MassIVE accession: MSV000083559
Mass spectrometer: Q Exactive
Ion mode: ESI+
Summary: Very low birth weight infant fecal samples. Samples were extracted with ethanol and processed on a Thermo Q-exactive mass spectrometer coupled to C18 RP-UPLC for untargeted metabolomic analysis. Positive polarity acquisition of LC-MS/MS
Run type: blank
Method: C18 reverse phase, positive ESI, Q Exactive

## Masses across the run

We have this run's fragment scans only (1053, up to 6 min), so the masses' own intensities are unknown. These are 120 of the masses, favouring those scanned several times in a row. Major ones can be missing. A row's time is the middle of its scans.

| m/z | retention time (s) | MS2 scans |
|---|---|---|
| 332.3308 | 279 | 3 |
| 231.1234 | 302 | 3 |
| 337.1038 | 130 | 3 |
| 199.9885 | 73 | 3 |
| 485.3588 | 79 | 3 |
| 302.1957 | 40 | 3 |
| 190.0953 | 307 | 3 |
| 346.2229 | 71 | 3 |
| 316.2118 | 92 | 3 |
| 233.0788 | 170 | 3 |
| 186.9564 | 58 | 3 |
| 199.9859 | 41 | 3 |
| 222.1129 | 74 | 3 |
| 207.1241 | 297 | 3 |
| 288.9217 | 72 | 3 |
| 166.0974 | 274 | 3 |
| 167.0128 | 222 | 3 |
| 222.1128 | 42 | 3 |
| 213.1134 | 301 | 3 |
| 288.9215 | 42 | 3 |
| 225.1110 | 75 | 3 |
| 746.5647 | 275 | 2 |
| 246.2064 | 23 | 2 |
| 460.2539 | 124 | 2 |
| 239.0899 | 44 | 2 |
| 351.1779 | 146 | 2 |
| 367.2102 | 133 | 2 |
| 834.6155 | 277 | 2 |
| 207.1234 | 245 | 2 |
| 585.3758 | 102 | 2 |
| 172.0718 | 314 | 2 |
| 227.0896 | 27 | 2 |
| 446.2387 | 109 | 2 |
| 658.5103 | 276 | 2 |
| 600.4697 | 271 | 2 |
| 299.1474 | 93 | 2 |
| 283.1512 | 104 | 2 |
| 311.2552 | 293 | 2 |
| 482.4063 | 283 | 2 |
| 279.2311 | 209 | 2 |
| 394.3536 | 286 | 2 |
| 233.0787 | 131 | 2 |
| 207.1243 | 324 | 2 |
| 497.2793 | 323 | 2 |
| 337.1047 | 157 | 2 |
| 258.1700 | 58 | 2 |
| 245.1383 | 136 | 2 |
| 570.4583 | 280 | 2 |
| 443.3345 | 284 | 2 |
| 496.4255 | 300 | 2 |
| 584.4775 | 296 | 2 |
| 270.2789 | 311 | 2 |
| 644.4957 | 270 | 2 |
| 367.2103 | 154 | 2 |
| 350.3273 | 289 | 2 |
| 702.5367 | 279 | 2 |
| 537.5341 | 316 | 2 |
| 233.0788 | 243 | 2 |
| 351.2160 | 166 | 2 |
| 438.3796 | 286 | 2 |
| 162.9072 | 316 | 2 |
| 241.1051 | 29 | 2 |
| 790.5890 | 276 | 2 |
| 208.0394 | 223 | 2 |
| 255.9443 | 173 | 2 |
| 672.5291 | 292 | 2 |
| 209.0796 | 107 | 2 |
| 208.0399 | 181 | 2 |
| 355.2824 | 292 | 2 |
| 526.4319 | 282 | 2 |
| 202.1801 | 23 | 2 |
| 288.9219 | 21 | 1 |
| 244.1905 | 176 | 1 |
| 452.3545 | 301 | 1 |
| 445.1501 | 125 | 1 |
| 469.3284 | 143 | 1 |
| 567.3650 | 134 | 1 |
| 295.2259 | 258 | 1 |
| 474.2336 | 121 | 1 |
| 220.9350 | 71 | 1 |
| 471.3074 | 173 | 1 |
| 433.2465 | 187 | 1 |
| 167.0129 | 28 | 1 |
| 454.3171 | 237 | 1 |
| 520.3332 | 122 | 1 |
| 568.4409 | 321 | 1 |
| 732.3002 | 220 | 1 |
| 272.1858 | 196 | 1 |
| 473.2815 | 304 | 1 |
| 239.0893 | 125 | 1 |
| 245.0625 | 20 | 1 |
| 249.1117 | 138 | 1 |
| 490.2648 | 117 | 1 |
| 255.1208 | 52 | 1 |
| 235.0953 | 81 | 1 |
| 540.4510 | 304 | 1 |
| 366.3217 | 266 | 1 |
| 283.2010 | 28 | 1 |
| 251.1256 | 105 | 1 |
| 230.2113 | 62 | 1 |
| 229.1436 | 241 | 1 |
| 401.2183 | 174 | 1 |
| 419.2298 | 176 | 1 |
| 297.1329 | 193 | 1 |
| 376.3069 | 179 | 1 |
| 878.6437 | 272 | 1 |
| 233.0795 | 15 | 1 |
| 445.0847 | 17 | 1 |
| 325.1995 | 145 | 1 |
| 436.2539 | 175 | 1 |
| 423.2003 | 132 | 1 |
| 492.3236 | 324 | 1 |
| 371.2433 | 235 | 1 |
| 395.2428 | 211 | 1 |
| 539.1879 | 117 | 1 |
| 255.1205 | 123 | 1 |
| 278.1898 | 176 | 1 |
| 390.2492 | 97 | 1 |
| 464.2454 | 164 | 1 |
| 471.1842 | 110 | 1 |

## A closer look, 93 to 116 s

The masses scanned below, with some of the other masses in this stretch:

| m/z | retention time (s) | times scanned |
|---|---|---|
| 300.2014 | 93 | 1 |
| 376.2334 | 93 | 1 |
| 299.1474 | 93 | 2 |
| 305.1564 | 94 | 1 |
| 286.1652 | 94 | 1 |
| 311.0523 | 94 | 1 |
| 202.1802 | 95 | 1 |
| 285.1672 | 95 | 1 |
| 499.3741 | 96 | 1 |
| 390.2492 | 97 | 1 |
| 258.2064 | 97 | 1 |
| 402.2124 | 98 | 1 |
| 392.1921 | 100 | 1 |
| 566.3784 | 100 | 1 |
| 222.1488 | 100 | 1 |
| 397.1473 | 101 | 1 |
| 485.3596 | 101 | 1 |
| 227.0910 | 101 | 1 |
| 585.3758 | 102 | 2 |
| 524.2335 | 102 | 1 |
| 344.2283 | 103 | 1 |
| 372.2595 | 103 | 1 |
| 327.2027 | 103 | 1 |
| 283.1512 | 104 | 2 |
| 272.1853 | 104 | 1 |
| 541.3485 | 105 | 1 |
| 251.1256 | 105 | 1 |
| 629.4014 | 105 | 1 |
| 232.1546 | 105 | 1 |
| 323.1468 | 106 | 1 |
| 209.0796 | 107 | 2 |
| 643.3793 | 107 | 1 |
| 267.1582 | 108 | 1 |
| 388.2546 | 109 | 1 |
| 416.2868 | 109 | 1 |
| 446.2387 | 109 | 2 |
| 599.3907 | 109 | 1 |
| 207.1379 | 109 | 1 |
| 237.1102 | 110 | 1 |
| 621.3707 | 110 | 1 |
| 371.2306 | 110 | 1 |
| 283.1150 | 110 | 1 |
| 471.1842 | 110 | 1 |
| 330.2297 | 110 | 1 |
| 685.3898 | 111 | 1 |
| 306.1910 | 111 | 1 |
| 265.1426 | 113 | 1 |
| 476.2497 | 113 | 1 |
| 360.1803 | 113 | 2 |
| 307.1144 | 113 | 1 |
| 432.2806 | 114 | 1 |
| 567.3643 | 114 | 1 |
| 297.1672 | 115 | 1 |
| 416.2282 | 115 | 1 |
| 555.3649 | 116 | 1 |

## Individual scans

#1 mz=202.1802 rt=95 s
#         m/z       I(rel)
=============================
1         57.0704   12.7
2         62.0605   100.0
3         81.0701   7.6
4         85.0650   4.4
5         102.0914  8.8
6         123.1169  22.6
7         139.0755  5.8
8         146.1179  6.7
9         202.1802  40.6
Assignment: Likely 4-Hydroxy-1-(2-hydroxyethyl)-2,2,6,6-tetramethylpiperidine, CC1(C)CC(O)CC(C)(C)N1CCO (C11H23NO2, [M+H]+). Estimated probability 0.85.
Ranked candidates for C11H23NO2 [M+H]+:
4-Hydroxy-1-(2-hydroxyethyl)-2,2,6,6-tetramethylpiperidine, CC1(C)CC(O)CC(C)(C)N1CCO 0.85
something else 0.15
Fragment ions:
57.0704 C4H9+
62.0605 C2H8NO+
81.0701 C6H9+
85.0650 C5H9O+
102.0914 C5H12NO+
123.1169 C9H15+
146.1179 C7H16NO2+ (C4H8 lost)
202.1802 precursor

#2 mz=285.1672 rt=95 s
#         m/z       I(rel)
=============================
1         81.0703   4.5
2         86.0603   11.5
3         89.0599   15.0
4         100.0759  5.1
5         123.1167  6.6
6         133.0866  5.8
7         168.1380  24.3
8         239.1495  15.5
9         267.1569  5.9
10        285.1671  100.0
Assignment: Precursor loses H2O to 267.1569. Low-mass fragments fit 133.0866 C6H13O3+, 123.1167 C9H15+, 100.0759 C5H10NO+, 89.0599 C4H9O2+, 86.0603 C4H8NO+, 81.0703 C6H9+. Often a marker: 133.0866 (polyethylene glycol unit), 89.0599 (polyethylene glycol unit); isomers are possible.

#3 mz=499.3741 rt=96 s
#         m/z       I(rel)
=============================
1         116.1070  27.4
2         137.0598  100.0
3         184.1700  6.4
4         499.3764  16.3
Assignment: Candidate ion formulas, none certain: C27H51N2O6+, score 0.66. Under C27H51N2O6+: fragment formulas: 184.1700 C11H22NO+, 137.0598 C8H9O2+, 116.1070 C6H14NO+.

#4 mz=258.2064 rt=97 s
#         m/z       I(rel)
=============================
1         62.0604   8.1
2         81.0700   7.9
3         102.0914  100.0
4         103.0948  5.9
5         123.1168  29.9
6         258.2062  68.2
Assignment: Likely formula C14H27NO3 ([M+H]+, ion C14H28NO3+). Estimated probability 0.75.
Ranked candidates for C14H27NO3 [M+H]+:
CCC(=O)OC1CC(C)(C)N(CCO)C(C)(C)C1 (in silico) 0.06
CCOC(=O)C1CC(C)(C)N(CCO)C(C)(C)C1 0.06
something else 0.88
Fragment ions:
62.0604 C2H8NO+
81.0700 C6H9+
102.0914 C5H12NO+
123.1168 C9H15+
258.2062 precursor

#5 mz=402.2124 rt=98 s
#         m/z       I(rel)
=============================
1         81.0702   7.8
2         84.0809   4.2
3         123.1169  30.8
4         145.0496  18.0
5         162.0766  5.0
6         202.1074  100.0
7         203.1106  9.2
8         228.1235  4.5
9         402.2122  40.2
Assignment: Likely formula C19H31NO8 ([M+H]+, ion C19H32NO8+). Estimated probability 0.98. Class: Carboxylic acids and derivatives.
Ranked candidates for C19H31NO8 [M+H]+:
CC1(C)CC(OC(=O)CCC(=O)O)CC(C)(C)N1CCOC(=O)CCC(=O)O (in silico) 0.22
something else 0.78
Fragment ions:
81.0702 C6H9+
84.0809 C5H10N+
123.1169 C9H15+
145.0496 C6H9O4+
162.0766 C6H12NO4+
202.1074 C9H16NO4+
228.1235 C11H18NO4+
402.2122 precursor

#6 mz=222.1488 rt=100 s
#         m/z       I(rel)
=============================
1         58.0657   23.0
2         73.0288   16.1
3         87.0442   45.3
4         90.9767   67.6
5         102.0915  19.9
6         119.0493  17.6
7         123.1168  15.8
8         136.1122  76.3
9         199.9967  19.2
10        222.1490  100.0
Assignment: Ion formula C13H20NO2+; adduct and structure open. Estimated probability 0.98.
Fragment ions:
73.0288 C3H5O2+
87.0442 C4H7O2+
119.0493 C8H7O+
123.1168 C9H15+ (C4H5NO2 lost)
222.1490 precursor

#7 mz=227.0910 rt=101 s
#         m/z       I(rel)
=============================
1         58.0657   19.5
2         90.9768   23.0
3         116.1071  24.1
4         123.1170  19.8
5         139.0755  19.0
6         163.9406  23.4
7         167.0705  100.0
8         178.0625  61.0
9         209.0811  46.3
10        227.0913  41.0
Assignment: Ion formula C11H15O5+; adduct and structure open. Possibly formed in the source. Estimated probability 1.00.
Fragment ions:
139.0755 C8H11O2+ (C3H4O3 lost)
167.0705 C9H11O3+ (C2H4O2 lost)
178.0625 C10H10O3+•
209.0811 C11H13O4+ (H2O lost)
227.0913 precursor

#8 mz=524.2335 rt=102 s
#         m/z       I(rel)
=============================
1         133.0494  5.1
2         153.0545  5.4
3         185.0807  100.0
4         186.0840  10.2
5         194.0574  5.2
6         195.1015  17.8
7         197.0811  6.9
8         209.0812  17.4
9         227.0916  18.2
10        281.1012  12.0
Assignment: Likely formula C22H34O13 ([M+NH4]+, ion C22H38NO13+). Estimated probability 0.96.
Fragment ions:
133.0494 C5H9O4+
153.0545 C8H9O3+
185.0807 C9H13O4+
195.1015 C11H15O3+
197.0811 C10H13O4+
209.0812 C11H13O4+
227.0916 C11H15O5+
281.1012 C14H17O6+

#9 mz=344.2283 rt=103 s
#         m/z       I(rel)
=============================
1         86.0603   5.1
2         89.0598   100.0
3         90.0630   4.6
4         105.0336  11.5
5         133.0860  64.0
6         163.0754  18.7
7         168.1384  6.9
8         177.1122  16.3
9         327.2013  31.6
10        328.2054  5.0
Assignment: [M+NH4]+ of C14H30O8: heptaethylene glycol, OCCOCCOCCOCCOCCOCCOCCO. Estimated probability 0.95. Class: Organooxygen compounds.
Ranked candidates for C14H30O8 [M+NH4]+:
heptaethylene glycol, OCCOCCOCCOCCOCCOCCOCCO 0.95
something else 0.05
Fragment ions:
89.0598 C4H9O2+ (*CCOCCO)
105.0336 C7H5O+
133.0860 C6H13O3+ (*CCOCCOCCO)
163.0754 C10H11O2+
168.1384 C10H18NO+
177.1122 C8H17O4+ (*CCOCCOCCOCCO)
327.2013 C14H31O8+ (NH3 lost)

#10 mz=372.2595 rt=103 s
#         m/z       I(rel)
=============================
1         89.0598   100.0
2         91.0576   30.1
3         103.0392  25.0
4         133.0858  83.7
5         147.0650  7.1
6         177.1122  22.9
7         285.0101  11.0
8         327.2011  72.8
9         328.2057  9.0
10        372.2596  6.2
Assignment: Likely formula C16H34O8 ([M+NH4]+, ion C16H38NO8+). Estimated probability 0.94.
Ranked candidates for C16H34O8 [M+NH4]+:
CCOCCOCCOCCOCCOCCOCCOCCO 0.19
CC(C)(C)OOCCOCCOCCOCCOCCOCCO (in silico) 0.09
something else 0.72
Fragment ions:
89.0598 C4H9O2+
103.0392 C4H7O3+
133.0858 C6H13O3+
147.0650 C6H11O4+
177.1122 C8H17O4+
327.2011 C14H31O8+ (C2H7N lost)
372.2596 precursor

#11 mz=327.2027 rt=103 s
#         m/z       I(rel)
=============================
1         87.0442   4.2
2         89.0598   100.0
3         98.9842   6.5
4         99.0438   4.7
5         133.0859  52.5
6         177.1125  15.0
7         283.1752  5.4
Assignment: Comes out with scan 9, and together they fit one molecule, C14H30O8, as [M+NH4]+ there and [M+H]+ here. heptaethylene glycol, OCCOCCOCCOCCOCCOCCOCCO or a close isomer (C14H30O8, [M+H]+). Estimated probability 0.95.
Ranked candidates for C14H30O8 [M+H]+:
heptaethylene glycol, OCCOCCOCCOCCOCCOCCOCCO 0.49
something else 0.51
Fragment ions:
87.0442 C4H7O2+
89.0598 C4H9O2+
99.0438 C5H7O2+
133.0859 C6H13O3+
177.1125 C8H17O4+
283.1752 C12H27O7+ (C2H4O lost)

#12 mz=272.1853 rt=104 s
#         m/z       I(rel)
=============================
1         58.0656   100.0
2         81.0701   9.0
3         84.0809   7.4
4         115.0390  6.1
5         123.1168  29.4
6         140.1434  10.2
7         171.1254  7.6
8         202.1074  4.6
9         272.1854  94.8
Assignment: Likely formula C14H25NO4 ([M+H]+, ion C14H26NO4+). Estimated probability 0.97.
Ranked candidates for C14H25NO4 [M+H]+:
COC(=O)CCC(=O)OC1CC(C)(C)NC(C)(C)C1 0.25
CC1(C)CC(OC(=O)CCCC(=O)O)CC(C)(C)N1 0.23
CC(CC(=O)OC1CC(C)(C)NC(C)(C)C1)C(=O)O 0.04
something else 0.48
Fragment ions:
58.0656 C3H8N+
81.0701 C6H9+
84.0809 C5H10N+
115.0390 C5H7O3+
123.1168 C9H15+
140.1434 C9H18N+
202.1074 C9H16NO4+ (C5H10 lost)
272.1854 precursor

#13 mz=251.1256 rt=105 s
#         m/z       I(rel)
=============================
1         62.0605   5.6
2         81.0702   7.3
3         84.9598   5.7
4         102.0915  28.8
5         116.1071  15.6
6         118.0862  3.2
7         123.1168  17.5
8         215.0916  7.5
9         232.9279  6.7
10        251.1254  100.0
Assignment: Low-mass fragments fit 123.1168 C9H15+, 118.0862 C5H12NO2+, 116.1071 C6H14NO+, 102.0915 C5H12NO+, 81.0702 C6H9+, 62.0605 C2H8NO+.

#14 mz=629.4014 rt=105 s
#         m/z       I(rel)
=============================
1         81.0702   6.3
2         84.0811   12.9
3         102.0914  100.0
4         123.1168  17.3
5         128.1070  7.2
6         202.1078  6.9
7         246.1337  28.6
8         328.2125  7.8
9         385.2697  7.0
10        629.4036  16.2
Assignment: Tentative composition C32H57N2O10+. Estimated probability 0.60.
Ranked candidates for C32H56N2O10 [M+H]+:
CC1(C)CC(OC(=O)CCC(=O)OCCOC(=O)CCC(=O)OC2CC(C)(C)N(CCO)C(C)(C)C2)CC(C)(C)N1CCO (in silico) 0.14
something else 0.86
Fragment ions:
81.0702 C6H9+
84.0811 C5H10N+
102.0914 C5H12NO+
123.1168 C9H15+
128.1070 C7H14NO+
202.1078 C9H16NO4+
246.1337 C11H20NO5+
328.2125 C17H30NO5+
385.2697 C20H37N2O5+
629.4036 precursor

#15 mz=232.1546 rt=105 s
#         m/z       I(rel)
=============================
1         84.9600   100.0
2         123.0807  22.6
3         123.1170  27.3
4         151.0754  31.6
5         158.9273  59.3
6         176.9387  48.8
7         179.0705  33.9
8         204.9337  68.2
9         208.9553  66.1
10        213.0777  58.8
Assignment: Tentative composition C11H22NO4+. Much of the strong signal is not assigned to this ion.

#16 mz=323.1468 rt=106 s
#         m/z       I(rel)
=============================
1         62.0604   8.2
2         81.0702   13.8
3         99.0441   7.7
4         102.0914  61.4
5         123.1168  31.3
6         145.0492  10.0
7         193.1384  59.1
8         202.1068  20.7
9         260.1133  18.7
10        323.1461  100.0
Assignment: Tentative composition C15H24NaO6+. This spectrum alone may not be enough to confirm it.

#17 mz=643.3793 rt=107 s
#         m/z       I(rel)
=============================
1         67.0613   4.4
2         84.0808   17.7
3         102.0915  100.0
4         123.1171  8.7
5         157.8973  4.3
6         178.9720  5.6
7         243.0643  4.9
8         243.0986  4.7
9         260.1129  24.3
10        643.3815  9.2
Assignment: Low-mass fragments fit 123.1171 C9H15+, 102.0915 C5H12NO+, 84.0808 C5H10N+. Often a marker: 84.0808 (lysine or pipecolate immonium); isomers are possible. Candidate ion formulas, none certain: C32H55N2O11+, score 0.16.

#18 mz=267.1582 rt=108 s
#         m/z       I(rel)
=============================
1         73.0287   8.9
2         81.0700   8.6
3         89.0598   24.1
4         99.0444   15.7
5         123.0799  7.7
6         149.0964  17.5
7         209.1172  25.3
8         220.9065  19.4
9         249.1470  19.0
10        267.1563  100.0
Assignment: Ion formula C15H23O4+; adduct and structure open. Estimated probability 0.97.
Fragment ions:
73.0287 C3H5O2+
81.0700 C6H9+
99.0444 C5H7O2+
123.0799 C8H11O+
149.0964 C10H13O+
209.1172 C12H17O3+ (C3H6O lost)
267.1563 precursor

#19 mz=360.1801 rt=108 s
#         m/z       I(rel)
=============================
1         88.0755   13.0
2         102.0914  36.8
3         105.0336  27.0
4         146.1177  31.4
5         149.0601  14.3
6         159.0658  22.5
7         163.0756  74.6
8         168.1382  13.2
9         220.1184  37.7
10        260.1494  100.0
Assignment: Tentative composition C20H26NO5+. Estimated probability 0.86. Class: Benzene and substituted derivatives.
Fragment ions:
105.0336 C7H5O+
149.0601 C9H9O2+
159.0658 C7H11O4+
163.0756 C10H11O2+
168.1382 C10H18NO+
220.1184 C9H18NO5+
260.1494 C12H22NO5+

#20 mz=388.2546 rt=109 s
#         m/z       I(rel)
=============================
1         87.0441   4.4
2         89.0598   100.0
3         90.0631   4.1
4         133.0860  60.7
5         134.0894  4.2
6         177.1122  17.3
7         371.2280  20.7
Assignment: [M+NH4]+ of C16H34O9; best candidate, uncertain: Octaethylene glycol, OCCOCCOCCOCCOCCOCCOCCOCCO. Estimated probability 0.65.
Ranked candidates for C16H34O9 [M+NH4]+:
Octaethylene glycol, OCCOCCOCCOCCOCCOCCOCCOCCO 0.65
something else 0.35
Fragment ions:
87.0441 C4H7O2+
89.0598 C4H9O2+
133.0860 C6H13O3+
177.1122 C8H17O4+
371.2280 C16H35O9+ (NH3 lost)

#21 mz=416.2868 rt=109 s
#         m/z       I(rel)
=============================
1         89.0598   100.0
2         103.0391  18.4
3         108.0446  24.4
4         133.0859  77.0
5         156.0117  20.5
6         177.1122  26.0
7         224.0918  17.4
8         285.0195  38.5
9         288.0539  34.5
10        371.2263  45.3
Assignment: Tentative composition C18H42NO9+. This scan alone may not settle the call. Estimated probability 0.78.
Fragment ions:
89.0598 C4H9O2+
103.0391 C4H7O3+
133.0859 C6H13O3+
177.1122 C8H17O4+
371.2263 C16H35O9+ (C2H7N lost)

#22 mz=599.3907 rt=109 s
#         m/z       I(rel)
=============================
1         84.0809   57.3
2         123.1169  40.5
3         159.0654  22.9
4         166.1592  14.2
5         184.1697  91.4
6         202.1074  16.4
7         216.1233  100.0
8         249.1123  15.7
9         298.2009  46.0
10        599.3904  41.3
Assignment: Tentative composition C31H55N2O9+. Estimated probability 0.67.
Fragment ions:
84.0809 C5H10N+
123.1169 C9H15+
159.0654 C7H11O4+
166.1592 C11H20N+
184.1697 C11H22NO+
202.1074 C9H16NO4+
216.1233 C10H18NO4+
249.1123 C14H17O4+
298.2009 C16H28NO4+
599.3904 precursor

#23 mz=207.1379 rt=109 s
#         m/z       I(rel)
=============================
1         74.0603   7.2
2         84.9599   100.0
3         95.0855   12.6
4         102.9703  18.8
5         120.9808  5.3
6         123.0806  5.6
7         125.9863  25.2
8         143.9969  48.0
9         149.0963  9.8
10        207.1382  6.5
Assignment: Tentative composition C13H19O2+. This spectrum alone may not be enough to confirm it. Much of the strong signal is not assigned to this ion.

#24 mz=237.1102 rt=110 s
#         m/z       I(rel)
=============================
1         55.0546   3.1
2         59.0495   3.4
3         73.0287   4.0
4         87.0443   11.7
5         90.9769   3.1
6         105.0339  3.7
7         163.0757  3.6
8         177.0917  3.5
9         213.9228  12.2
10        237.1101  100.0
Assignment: Tentative composition C11H18NaO4+. This ion alone may not settle the call. Estimated probability 0.76.
Fragment ions:
55.0546 C4H7+
59.0495 C3H7O+
73.0287 C3H5O2+
87.0443 C4H7O2+
105.0339 C7H5O+
163.0757 C10H11O2+
177.0917 C11H13O2+
237.1101 precursor

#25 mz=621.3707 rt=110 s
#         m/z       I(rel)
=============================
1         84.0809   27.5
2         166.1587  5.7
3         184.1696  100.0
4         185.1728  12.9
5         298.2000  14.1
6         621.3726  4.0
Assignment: Low-mass fragments fit 166.1587 C11H20N+, 84.0809 C5H10N+. Often a marker: 84.0809 (lysine or pipecolate immonium); isomers are possible.

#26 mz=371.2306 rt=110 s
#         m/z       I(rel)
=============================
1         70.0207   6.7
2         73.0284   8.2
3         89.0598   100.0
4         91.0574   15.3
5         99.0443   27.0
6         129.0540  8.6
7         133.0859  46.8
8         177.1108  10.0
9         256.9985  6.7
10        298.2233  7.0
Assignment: Low-mass fragments fit 99.0443 C5H7O2+, 89.0598 C4H9O2+, 73.0284 C3H5O2+. Often a marker: 89.0598 (polyethylene glycol unit); isomers are possible.

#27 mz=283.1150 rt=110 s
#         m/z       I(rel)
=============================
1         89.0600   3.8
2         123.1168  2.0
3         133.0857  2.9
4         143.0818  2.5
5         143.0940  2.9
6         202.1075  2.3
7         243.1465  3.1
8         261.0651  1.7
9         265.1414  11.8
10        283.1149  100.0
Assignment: Low-mass fragments fit 143.0818 C6H11N2O2+, 123.1168 C9H15+, 89.0600 C4H9O2+. Often a marker: 89.0600 (polyethylene glycol unit); isomers are possible.

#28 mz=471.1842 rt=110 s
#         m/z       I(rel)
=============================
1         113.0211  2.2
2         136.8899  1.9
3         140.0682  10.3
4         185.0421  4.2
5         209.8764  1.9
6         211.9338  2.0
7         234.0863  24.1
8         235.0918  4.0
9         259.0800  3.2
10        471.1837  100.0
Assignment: Tentative composition C20H32NaO11+. Estimated probability 0.63.
Ranked candidates for C20H32O11 [M+Na]+:
COc1cc(OC(CO)COC2OC(CO)C(O)C(O)C2O)c(OC)cc1CCCO 0.42
something else 0.58
Fragment ions:
113.0211 C3H6NaO3+
185.0421 C6H10NaO5+
234.0863 C11H15NaO4+•
471.1837 precursor

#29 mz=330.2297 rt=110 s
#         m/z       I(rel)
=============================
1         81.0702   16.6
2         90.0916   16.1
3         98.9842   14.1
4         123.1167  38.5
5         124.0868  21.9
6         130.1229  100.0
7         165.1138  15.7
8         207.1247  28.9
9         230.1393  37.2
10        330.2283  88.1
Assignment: Low-mass fragments fit 130.1229 C7H16NO+, 124.0868 C6H10N3+, 123.1167 C9H15+, 90.0916 C4H12NO+, 81.0702 C6H9+.

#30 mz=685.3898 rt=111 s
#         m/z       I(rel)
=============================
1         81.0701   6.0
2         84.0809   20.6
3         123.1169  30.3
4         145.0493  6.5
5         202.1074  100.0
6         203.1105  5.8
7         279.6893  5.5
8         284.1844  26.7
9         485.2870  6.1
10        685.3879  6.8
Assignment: Tentative composition C34H57N2O12+. Estimated probability 0.67.
Ranked candidates for C34H56N2O12 [M+H]+:
CC1(C)CC(OC(=O)CCC(=O)OC2CC(C)(C)N(CCOC(=O)CCC(=O)O)C(C)(C)C2)CC(C)(C)N1CCOC(=O)CCC(=O)O (in silico) 0.19
something else 0.81
Fragment ions:
81.0701 C6H9+
84.0809 C5H10N+
123.1169 C9H15+
145.0493 C6H9O4+
202.1074 C9H16NO4+
284.1844 C15H26NO4+
485.2870 C24H41N2O8+
685.3879 precursor

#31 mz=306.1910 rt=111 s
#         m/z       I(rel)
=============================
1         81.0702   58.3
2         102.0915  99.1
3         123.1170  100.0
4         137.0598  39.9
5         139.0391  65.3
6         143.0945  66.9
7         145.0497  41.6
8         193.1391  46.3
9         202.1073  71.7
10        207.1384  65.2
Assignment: Tentative composition C14H28NO6+. Estimated probability 0.77.
Fragment ions:
81.0702 C6H9+
123.1170 C9H15+
137.0598 C8H9O2+
139.0391 C7H7O3+
145.0497 C6H9O4+
202.1073 C9H16NO4+
207.1384 C13H19O2+

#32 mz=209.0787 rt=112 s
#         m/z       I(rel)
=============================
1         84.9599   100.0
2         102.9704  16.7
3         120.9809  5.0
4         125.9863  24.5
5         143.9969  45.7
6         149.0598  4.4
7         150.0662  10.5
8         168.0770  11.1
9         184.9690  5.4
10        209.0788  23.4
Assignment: Tentative composition C9H14NaO4+. This ion alone may not settle the call. Much of the strong signal is not assigned to this ion.

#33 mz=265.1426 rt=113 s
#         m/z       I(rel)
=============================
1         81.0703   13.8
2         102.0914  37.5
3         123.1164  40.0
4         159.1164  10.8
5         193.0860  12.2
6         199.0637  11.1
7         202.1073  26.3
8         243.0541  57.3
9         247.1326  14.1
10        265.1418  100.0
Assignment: Precursor loses H2O to 247.1326. Low-mass fragments fit 159.1164 C12H15+, 123.1164 C9H15+, 102.0914 C5H12NO+, 81.0703 C6H9+.

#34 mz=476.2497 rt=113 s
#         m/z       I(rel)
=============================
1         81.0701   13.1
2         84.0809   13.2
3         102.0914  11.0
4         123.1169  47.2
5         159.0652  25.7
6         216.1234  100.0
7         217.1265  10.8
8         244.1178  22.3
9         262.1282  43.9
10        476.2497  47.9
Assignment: Low-mass fragments fit 123.1169 C9H15+, 102.0914 C5H12NO+, 84.0809 C5H10N+, 81.0701 C6H9+.

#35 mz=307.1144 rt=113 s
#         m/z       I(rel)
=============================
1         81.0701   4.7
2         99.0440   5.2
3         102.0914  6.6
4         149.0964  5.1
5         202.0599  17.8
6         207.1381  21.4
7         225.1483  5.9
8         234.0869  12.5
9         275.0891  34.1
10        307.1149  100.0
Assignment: Precursor loses CH4O to 275.0891. Low-mass fragments fit 149.0964 C10H13O+, 81.0701 C6H9+.

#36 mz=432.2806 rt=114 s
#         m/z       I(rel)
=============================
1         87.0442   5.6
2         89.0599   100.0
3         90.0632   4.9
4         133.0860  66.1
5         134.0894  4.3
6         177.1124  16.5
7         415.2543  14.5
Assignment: Nonaethylene glycol, OCCOCCOCCOCCOCCOCCOCCOCCOCCO or a close isomer (C18H38O10, [M+NH4]+). Estimated probability 0.94.
Ranked candidates for C18H38O10 [M+NH4]+:
Nonaethylene glycol, OCCOCCOCCOCCOCCOCCOCCOCCOCCO 0.44
something else 0.56
Fragment ions:
87.0442 C4H7O2+
89.0599 C4H9O2+
133.0860 C6H13O3+
177.1124 C8H17O4+
415.2543 C18H39O10+ (NH3 lost)

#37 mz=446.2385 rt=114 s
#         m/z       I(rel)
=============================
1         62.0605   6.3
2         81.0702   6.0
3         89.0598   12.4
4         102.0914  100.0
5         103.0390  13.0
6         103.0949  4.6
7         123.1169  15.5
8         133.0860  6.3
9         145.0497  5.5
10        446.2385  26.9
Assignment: Candidate ion formulas, none certain: C21H36NO9+, score 0.88. Under C21H36NO9+: peaks explained: 145.0497 C6H9O4+, 133.0860 C6H13O3+, 123.1169 C9H15+, 103.0390 C4H7O3+, 89.0598 C4H9O2+, 81.0702 C6H9+.

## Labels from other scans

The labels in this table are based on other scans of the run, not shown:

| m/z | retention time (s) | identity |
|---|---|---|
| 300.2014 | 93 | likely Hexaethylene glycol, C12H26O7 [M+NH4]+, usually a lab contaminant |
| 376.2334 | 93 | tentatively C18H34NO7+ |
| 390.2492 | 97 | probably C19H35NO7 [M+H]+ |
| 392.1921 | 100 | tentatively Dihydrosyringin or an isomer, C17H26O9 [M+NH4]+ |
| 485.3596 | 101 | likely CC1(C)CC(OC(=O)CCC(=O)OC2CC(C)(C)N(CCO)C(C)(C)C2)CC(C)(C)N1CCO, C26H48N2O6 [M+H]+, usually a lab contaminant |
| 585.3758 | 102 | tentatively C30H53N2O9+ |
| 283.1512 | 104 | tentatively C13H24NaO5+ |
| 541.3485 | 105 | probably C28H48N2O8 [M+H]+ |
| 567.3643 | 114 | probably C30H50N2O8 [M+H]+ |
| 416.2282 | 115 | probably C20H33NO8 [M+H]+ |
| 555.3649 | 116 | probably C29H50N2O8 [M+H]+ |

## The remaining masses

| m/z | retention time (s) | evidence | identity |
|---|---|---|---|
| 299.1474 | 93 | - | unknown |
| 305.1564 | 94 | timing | probably [M+Na]+ of the molecule that gives 300.2014 (likely Hexaethylene glycol), usually a lab contaminant |
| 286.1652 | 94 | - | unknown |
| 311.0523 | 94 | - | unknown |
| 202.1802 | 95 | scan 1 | likely 4-Hydroxy-1-(2-hydroxyethyl)-2,2,6,6-tetramethylpiperidine, C11H23NO2 [M+H]+, usually a lab contaminant |
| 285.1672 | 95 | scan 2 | unknown |
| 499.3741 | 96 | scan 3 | unknown |
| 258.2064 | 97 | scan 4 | probably C14H27NO3 [M+H]+ |
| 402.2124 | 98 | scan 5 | probably C19H31NO8 [M+H]+ |
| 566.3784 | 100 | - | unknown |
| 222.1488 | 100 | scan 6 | C13H20NO2+ |
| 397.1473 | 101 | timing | probably [M+Na]+ of the molecule that gives 392.1921 (tentatively Dihydrosyringin or an isomer) |
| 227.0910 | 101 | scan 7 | C11H15O5+ |
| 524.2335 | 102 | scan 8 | probably C22H34O13 [M+NH4]+ |
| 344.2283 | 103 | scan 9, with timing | probably [M+NH4]+ of the molecule that gives 327.2027 (heptaethylene glycol or an isomer), usually a lab contaminant |
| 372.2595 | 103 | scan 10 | probably C16H34O8 [M+NH4]+ |
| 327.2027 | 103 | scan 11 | heptaethylene glycol or an isomer, C14H30O8 [M+H]+, usually a lab contaminant |
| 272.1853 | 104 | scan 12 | probably C14H25NO4 [M+H]+ |
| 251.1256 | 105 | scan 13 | unknown |
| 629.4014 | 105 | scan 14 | tentatively C32H57N2O10+ |
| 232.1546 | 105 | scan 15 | tentatively C11H22NO4+ (the spectrum may be mixed) |
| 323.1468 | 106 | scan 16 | tentatively C15H24NaO6+ |
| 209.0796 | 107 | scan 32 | tentatively C9H14NaO4+ (the spectrum may be mixed) |
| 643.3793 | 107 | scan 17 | unknown |
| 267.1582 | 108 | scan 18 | C15H23O4+ |
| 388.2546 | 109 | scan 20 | tentatively Octaethylene glycol, C16H34O9 [M+NH4]+, usually a lab contaminant |
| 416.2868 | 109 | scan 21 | tentatively C18H42NO9+ |
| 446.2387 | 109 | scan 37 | unknown |
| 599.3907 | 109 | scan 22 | tentatively C31H55N2O9+ |
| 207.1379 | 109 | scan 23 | tentatively C13H19O2+ (the spectrum may be mixed) |
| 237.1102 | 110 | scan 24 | tentatively C11H18NaO4+ |
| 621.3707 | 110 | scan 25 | unknown |
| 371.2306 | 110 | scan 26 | unknown |
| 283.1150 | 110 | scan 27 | unknown |
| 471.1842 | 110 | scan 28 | tentatively C20H32NaO11+ |
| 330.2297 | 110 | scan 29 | unknown |
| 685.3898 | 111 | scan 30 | tentatively C34H57N2O12+ |
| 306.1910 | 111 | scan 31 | tentatively C14H28NO6+ |
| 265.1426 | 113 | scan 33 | unknown |
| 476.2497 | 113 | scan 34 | unknown |
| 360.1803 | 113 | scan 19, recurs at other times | tentatively C20H26NO5+ (perhaps background, or a peak's tail) |
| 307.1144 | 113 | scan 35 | unknown |
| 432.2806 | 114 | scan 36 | Nonaethylene glycol or an isomer, C18H38O10 [M+NH4]+, usually a lab contaminant |
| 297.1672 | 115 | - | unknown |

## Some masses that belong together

- At 93 s, 2 masses probably come from one molecule, likely Hexaethylene glycol (C12H26O7), usually a lab contaminant: 300.2014 [M+NH4]+ and 305.1564 [M+Na]+.
- At 100 s, 2 masses probably come from one molecule, tentatively Dihydrosyringin or an isomer (C17H26O9): 392.1921 [M+NH4]+ and 397.1473 [M+Na]+.
- At 103 s, 2 masses probably come from one molecule, heptaethylene glycol or an isomer (C14H30O8), usually a lab contaminant: 327.2027 [M+H]+ and 344.2283 [M+NH4]+.